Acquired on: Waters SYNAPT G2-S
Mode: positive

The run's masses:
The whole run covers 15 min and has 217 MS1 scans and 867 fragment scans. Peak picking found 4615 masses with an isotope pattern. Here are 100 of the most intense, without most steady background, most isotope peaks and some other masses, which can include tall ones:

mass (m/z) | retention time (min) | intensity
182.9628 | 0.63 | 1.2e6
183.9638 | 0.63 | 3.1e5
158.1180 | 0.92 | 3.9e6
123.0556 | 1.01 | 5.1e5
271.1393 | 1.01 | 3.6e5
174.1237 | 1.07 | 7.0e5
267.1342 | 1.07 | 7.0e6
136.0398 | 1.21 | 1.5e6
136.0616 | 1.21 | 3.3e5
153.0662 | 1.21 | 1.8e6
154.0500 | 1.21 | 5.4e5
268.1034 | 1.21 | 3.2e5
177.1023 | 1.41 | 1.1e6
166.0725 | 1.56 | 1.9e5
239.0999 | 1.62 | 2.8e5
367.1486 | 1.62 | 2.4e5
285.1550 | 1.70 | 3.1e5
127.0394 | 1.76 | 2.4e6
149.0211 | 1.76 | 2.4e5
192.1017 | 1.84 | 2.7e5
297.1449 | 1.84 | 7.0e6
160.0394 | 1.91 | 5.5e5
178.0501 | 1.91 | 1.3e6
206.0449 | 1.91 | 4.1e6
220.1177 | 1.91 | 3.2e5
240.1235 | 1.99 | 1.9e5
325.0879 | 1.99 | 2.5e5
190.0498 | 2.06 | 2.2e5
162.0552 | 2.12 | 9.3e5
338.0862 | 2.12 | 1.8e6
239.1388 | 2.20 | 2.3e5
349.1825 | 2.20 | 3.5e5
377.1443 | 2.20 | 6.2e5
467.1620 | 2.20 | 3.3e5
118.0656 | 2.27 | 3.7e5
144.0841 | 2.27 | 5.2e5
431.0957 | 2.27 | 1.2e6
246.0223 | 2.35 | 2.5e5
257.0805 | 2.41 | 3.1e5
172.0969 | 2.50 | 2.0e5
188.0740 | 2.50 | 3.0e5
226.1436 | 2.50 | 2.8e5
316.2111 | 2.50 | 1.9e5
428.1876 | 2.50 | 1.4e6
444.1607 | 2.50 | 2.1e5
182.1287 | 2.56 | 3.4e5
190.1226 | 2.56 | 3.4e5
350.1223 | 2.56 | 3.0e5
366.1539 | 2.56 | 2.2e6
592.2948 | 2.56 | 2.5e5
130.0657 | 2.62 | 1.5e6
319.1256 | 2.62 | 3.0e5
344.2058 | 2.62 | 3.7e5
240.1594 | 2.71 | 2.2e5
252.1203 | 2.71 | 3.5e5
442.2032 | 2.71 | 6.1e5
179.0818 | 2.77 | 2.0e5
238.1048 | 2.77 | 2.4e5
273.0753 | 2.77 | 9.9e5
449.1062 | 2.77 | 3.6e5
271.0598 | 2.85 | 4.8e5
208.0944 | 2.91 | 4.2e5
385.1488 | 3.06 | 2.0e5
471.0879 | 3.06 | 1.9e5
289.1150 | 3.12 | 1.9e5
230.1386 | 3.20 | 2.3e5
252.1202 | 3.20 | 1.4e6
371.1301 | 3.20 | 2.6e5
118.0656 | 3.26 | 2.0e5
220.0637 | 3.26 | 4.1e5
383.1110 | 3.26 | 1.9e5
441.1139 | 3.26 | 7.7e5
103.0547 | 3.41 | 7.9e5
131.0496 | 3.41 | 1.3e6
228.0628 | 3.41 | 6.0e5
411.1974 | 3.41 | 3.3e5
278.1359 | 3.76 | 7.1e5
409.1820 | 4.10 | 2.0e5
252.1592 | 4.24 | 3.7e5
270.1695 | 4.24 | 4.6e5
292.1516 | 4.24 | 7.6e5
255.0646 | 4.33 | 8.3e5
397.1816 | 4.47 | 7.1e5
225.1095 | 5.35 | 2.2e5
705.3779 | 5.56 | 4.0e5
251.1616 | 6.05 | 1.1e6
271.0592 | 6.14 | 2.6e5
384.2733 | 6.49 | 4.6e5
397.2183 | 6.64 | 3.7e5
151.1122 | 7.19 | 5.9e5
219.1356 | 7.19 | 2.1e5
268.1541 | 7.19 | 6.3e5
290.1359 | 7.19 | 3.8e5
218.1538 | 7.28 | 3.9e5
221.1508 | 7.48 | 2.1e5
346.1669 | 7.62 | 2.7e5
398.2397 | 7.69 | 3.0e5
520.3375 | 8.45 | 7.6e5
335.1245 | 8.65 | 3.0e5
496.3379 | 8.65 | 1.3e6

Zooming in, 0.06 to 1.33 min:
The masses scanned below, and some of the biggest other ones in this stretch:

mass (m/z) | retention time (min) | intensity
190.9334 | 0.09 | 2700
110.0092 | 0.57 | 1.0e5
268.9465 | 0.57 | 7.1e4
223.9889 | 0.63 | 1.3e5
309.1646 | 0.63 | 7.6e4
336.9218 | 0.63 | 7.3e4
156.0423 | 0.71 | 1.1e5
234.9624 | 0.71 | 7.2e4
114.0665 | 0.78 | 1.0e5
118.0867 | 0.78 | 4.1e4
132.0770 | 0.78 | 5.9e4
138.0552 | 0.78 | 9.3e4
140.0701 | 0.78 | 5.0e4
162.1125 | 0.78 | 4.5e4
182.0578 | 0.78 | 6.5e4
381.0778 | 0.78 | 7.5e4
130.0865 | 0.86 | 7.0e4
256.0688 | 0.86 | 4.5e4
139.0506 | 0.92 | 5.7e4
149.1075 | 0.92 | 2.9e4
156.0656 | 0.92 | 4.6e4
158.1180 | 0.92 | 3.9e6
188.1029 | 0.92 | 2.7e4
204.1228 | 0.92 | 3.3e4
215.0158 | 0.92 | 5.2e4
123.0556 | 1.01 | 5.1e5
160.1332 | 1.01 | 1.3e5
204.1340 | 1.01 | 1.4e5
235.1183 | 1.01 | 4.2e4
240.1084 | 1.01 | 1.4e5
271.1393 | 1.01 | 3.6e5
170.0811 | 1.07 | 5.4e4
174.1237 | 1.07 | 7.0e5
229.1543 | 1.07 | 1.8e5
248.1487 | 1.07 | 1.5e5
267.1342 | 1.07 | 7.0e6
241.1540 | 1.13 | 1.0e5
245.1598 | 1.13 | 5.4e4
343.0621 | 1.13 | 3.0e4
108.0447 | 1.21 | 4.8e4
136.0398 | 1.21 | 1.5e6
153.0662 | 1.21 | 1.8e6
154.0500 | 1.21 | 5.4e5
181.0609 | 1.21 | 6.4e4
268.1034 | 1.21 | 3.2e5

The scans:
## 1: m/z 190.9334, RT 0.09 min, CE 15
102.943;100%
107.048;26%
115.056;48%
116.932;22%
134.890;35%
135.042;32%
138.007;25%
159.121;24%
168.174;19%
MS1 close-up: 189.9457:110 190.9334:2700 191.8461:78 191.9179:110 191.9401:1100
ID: Mass differences fit C2H2O3 to 116.932.

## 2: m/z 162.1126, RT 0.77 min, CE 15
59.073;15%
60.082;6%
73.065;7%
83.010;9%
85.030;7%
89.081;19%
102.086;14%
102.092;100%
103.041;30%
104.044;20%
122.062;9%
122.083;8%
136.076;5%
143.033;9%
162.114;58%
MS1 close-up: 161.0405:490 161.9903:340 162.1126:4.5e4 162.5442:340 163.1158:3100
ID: Ion formula C7H16NO3+; adduct and structure open. Confidence 0.99.
Annotated peaks: m/z 60.082 C3H10N+ | m/z 73.065 C4H9O+ | m/z 85.030 C4H5O2+ | m/z 102.092 C5H12NO+ | m/z 162.114 precursor

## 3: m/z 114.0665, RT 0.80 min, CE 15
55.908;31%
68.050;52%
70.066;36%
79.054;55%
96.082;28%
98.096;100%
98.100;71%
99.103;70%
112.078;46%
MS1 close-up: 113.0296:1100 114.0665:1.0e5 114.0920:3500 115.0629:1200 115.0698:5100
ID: Ion formula probably C4H8N3O+. The call may need more than this one scan. Much of the strong signal is not assigned to this ion.

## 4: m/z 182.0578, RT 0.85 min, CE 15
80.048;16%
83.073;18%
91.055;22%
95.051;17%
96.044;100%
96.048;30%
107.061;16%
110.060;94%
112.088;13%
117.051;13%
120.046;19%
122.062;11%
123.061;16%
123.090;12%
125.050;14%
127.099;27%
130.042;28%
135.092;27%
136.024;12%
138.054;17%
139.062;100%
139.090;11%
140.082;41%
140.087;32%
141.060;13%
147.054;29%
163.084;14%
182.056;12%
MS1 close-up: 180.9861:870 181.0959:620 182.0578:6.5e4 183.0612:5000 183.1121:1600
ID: Ion formula probably C7H13KNO2+. Another ion of the same compound would help confirm this. Much of the strong signal is not assigned to this ion.

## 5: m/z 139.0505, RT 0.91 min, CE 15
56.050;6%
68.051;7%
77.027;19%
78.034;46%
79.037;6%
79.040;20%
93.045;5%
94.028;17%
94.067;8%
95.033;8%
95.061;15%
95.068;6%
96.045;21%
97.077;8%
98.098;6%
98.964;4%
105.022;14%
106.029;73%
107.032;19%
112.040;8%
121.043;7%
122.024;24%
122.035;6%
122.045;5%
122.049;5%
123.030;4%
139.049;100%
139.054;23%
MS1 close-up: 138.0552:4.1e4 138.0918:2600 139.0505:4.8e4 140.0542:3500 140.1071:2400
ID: Ion C6H7N2O2+, likely [M+H]+ of C6H6N2O2; structure open. Confidence 0.92. Likely class: Pyridines and derivatives.
Candidates for C6H6N2O2 [M+H]+, with the chance of each: Nicotinamide N-oxide, NC(=O)c1ccc[n+]([O-])c1: 16% | 6-aminonicotinic acid, Nc1ccc(C(=O)O)cn1: 4% | not listed: 80%
Annotated peaks: m/z 56.050 C3H6N+ | m/z 68.051 C4H6N+ | m/z 78.034 C5H4N+ | m/z 93.045 C5H5N2+ | m/z 94.028 C5H4NO+ | m/z 95.061 C5H7N2+ | m/z 96.045 C5H6NO+ | m/z 112.040 C5H6NO2+ | m/z 122.024 C6H4NO2+ | m/z 139.049 precursor

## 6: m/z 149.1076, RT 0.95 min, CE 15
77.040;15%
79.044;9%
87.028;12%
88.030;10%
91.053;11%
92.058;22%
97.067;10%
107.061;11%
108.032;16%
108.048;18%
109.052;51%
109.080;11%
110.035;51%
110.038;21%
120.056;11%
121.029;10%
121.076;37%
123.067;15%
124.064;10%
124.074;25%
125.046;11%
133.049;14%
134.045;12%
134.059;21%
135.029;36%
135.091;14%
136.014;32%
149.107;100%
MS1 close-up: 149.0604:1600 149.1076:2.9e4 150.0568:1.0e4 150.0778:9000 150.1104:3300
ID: Ion formula probably C9H13N2+. The call may need more than this one scan. Much of the strong signal is not assigned to this ion.

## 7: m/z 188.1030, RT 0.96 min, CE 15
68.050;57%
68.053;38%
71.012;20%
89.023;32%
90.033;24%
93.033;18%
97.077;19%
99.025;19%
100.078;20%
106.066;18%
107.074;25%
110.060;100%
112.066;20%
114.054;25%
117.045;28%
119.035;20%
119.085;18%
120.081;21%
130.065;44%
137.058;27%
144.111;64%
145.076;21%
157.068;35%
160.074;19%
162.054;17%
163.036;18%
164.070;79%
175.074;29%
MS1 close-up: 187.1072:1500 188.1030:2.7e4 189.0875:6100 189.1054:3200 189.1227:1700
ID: Low-mass fragments fit 97.077 C5H9N2+, 89.023 C3H5O3+, 71.012 C3H3O2+, 68.050 C4H6N+.

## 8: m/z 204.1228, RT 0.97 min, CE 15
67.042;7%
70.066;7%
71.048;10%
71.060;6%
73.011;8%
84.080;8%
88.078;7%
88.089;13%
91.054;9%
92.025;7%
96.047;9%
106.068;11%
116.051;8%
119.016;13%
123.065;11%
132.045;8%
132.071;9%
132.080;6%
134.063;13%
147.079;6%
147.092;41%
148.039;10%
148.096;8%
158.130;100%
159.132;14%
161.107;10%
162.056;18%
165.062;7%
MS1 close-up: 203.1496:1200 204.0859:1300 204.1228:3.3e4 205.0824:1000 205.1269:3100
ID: Low-mass fragments fit 84.080 C5H10N+, 71.060 C3H7N2+, 70.066 C4H8N+.

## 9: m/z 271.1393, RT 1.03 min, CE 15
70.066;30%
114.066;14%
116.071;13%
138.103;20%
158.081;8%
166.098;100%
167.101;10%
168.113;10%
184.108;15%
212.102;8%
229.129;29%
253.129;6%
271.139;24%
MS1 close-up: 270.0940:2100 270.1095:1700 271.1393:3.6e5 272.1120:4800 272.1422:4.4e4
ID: Ion C11H19N4O4+, likely [M+H]+ of C11H18N4O4; structure open. Confidence 0.97. Likely class: Carboxylic acids and derivatives.
Candidates for C11H18N4O4 [M+H]+, with the chance of each: CC(=O)NC(CCCN=C1NC(=O)C(C)N1)C(=O)O (in silico): 20% | not listed: 80%
Annotated peaks: m/z 70.066 C4H8N+ | m/z 114.066 C4H8N3O+ | m/z 116.071 C5H10NO2+ | m/z 138.103 C7H12N3+ | m/z 158.081 C7H12NO3+ | m/z 166.098 C8H12N3O+ | m/z 168.113 C8H14N3O+ | m/z 184.108 C8H14N3O2+ | m/z 212.102 C9H14N3O3+ | m/z 229.129 C9H17N4O3+ | m/z 253.129 C11H17N4O3+ | m/z 271.139 precursor

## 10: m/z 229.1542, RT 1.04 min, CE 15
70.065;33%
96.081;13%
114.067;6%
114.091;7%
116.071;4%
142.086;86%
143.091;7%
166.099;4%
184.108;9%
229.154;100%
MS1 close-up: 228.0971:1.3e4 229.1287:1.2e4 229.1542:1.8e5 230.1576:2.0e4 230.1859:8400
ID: [M]+ of C11H21N2O3; best candidate, uncertain: Tmap, CC(C(=O)N1CCCC1C(=O)[O-])[N+](C)(C)C. Confidence 0.63.
Candidates, with the chance of each: Tmap, CC(C(=O)N1CCCC1C(=O)[O-])[N+](C)(C)C as [M]+: 63% | C[N+](C)(C)CCC(=O)N1CCCC1C(=O)O as [M]+ (in silico): 3% | not listed: 34%
Annotated peaks: m/z 70.065 C4H8N+ | m/z 96.081 C6H10N+ | m/z 114.091 C6H12NO+ | m/z 116.071 C5H10NO2+ | m/z 142.086 C7H12NO2+ | m/z 229.154 precursor

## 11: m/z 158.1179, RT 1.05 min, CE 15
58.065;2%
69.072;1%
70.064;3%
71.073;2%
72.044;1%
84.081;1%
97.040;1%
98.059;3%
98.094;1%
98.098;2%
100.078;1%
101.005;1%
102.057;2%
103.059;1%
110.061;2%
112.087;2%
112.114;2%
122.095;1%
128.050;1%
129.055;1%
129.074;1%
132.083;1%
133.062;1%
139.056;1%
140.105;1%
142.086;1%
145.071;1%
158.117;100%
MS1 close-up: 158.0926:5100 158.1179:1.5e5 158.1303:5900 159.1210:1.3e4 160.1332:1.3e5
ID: Ion formula C8H16NO2+; adduct and structure open.

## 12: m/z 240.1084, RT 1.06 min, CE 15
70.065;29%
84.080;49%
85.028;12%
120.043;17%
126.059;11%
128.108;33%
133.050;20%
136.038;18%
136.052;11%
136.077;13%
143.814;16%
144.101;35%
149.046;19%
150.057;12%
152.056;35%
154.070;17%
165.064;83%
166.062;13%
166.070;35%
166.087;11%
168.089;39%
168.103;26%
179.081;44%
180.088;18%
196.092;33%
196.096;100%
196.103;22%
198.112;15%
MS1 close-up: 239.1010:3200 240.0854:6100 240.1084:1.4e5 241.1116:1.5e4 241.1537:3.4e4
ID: [M+H]+ of C9H13N5O3, probably Dihydrobiopterin, CC(O)C(O)C1=Nc2c([nH]c(N)nc2=O)NC1. Confidence 0.73. Likely class: Pteridines and derivatives. This scan alone may not settle the call.
Candidates for C9H13N5O3 [M+H]+, with the chance of each: Dihydrobiopterin, CC(O)C(O)C1=Nc2c([nH]c(N)nc2=O)NC1: 73% | CC1OOC1C1CNc2nc(N)[nH]c(=O)c2N1: 4% | CC(O)C(O)C1=Nc2nc(N)[nH]c(=O)c2NC1 (in silico): 3% | not listed: 20%
Annotated peaks: m/z 70.065 C4H8N+ | m/z 84.080 C5H10N+ | m/z 85.028 C4H5O2+ | m/z 128.108 C7H14NO+ | m/z 133.050 C6H5N4+ | m/z 149.046 C6H5N4O+ | m/z 152.056 C5H6N5O+ | m/z 168.089 C6H10N5O+ | m/z 180.088 C7H10N5O+

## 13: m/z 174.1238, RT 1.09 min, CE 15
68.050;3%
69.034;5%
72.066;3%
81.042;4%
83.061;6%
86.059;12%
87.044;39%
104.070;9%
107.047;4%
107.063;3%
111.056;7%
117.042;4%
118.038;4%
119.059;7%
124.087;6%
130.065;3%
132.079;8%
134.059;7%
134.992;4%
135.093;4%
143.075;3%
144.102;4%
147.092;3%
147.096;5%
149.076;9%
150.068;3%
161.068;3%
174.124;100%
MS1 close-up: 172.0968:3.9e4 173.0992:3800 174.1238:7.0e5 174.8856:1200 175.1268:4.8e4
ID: Ion formula probably C7H16N3O2+. Confidence 0.58.
Candidates for C7H15N3O2 [M+H]+, with the chance of each: 4-[[amino(dimethylamino)methylidene]amino]butanoic acid, CN(C)C(N)=NCCCC(=O)O: 10% | not listed: 90%
Annotated peaks: m/z 68.050 C4H6N+ | m/z 69.034 C4H5O+ | m/z 83.061 C4H7N2+ | m/z 86.059 C4H8NO+ | m/z 87.044 C4H7O2+ | m/z 104.070 C4H10NO2+ | m/z 111.056 C5H7N2O+ | m/z 124.087 C6H10N3+ | m/z 174.124 precursor

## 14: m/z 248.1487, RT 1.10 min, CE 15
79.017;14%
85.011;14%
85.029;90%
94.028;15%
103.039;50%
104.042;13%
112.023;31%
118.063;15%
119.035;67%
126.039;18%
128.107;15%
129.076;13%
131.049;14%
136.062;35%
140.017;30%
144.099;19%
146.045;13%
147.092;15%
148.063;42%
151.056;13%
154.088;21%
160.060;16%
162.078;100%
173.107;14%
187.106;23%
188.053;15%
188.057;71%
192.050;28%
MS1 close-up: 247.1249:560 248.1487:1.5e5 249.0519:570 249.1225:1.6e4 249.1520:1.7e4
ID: Low-mass fragments fit 103.039 C4H7O3+, 85.029 C4H5O2+.

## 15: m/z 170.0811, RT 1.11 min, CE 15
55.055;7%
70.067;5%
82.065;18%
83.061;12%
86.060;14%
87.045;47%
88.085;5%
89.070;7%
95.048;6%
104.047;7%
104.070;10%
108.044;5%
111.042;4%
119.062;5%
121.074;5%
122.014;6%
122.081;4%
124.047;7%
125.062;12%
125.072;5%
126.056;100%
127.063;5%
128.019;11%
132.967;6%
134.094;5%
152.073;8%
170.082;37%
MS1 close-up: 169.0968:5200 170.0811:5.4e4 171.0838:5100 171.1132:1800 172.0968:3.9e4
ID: Ion formula C8H12NO3+; adduct and structure open. Confidence 0.96.
Annotated peaks: m/z 55.055 C4H7+ | m/z 82.065 C5H8N+ | m/z 86.060 C4H8NO+ | m/z 87.045 C4H7O2+ | m/z 95.048 C6H7O+ | m/z 104.070 C4H10NO2+ | m/z 108.044 C6H6NO+ | m/z 126.056 C6H8NO2+ | m/z 170.082 precursor

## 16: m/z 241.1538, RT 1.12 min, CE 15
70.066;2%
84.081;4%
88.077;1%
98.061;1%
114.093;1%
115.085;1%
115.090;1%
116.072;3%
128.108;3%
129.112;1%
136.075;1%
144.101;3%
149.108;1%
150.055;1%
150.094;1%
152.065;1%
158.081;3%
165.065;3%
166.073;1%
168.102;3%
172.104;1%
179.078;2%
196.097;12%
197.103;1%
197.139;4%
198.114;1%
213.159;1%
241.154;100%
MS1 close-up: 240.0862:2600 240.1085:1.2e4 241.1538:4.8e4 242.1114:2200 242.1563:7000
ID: Mass differences fit C2H7N to 196.097. Low-mass fragments fit 128.108 C7H14NO+, 116.072 C5H10NO2+, 114.093 C6H12NO+, 88.077 C4H10NO+, 84.081 C5H10N+, 70.066 C4H8N+. Candidate ion formulas, none certain: C12H21N2O3+, score 0.47.

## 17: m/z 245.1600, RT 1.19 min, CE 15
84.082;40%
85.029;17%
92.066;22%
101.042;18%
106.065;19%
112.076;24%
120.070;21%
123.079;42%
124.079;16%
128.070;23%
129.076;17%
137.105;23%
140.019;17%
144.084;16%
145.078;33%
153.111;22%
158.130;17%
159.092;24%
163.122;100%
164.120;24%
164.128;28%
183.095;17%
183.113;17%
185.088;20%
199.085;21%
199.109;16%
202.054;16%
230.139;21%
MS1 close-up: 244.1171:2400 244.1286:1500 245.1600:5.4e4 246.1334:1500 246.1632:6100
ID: Low-mass fragments fit 84.082 C5H10N+. Candidate ion formulas, none certain: C10H21N4O3+, score 0.13.

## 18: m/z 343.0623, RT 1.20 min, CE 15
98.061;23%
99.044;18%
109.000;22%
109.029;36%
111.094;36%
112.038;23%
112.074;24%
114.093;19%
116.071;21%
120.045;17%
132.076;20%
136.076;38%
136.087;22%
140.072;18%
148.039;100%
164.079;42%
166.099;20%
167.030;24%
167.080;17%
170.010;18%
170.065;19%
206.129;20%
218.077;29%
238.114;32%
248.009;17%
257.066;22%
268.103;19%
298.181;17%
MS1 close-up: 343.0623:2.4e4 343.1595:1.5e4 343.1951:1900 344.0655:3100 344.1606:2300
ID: Mass differences fit C6H8O6 to 167.030. Low-mass fragments fit 140.072 C7H10NO2+, 116.071 C5H10NO2+, 98.061 C5H8NO+. Candidate ion formulas, none certain: C12H16N4O4PS+, score 0.11.

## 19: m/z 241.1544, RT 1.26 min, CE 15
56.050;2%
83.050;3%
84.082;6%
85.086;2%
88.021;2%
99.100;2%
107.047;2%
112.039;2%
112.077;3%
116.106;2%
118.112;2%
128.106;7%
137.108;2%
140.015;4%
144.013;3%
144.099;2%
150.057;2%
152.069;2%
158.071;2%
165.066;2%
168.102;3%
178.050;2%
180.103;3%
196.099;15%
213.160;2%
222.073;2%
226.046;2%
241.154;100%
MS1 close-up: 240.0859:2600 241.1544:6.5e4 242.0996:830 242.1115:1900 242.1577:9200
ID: Ion formula probably C12H21N2O3+. The call may need more than this one scan.

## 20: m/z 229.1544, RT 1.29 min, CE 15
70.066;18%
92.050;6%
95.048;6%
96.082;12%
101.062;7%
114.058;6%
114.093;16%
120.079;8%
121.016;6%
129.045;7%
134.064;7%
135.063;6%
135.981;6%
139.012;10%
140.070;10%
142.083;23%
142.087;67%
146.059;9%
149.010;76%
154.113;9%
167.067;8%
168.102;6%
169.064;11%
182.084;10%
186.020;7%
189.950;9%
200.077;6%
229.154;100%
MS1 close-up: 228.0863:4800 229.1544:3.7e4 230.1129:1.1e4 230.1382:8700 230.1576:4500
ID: Ion formula C11H21N2O3+; adduct and structure open. This scan alone may not settle the call.

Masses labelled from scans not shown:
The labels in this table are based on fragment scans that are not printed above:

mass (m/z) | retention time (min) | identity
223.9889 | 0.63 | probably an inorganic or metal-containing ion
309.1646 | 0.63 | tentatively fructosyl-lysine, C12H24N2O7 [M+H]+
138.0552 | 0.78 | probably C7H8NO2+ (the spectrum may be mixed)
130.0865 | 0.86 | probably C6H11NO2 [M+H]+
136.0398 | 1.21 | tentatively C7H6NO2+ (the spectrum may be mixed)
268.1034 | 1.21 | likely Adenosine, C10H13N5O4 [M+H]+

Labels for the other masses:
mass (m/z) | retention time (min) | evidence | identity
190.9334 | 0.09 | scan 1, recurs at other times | unknown (perhaps background, or a peak's tail)
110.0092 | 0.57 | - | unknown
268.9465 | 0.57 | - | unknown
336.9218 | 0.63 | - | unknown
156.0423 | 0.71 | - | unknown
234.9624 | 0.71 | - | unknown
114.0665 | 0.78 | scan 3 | tentatively C4H8N3O+ (the spectrum may be mixed)
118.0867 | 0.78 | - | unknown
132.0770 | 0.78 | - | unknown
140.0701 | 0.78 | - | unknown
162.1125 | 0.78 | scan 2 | C7H16NO3+
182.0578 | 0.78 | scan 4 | tentatively C7H13KNO2+ (the spectrum may be mixed)
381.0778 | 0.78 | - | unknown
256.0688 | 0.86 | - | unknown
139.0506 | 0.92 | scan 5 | probably C6H6N2O2 [M+H]+
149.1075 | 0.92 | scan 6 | tentatively C9H13N2+ (the spectrum may be mixed)
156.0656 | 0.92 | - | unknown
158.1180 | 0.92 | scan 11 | probably C8H16NO2+
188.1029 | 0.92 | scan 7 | unknown
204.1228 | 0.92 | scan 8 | unknown
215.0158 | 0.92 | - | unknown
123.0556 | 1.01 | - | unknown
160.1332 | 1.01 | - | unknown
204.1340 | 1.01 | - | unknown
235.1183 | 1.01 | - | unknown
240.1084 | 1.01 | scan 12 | likely Dihydrobiopterin, C9H13N5O3 [M+H]+
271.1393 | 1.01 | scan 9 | probably C11H18N4O4 [M+H]+
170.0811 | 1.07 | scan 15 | C8H12NO3+
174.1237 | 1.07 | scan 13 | tentatively C7H16N3O2+
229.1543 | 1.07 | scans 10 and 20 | tentatively Tmap, C11H21N2O3 [M]+
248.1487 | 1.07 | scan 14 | unknown
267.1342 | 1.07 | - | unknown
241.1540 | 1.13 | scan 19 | tentatively C12H21N2O3+
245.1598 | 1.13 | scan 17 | unknown
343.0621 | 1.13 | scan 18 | unknown
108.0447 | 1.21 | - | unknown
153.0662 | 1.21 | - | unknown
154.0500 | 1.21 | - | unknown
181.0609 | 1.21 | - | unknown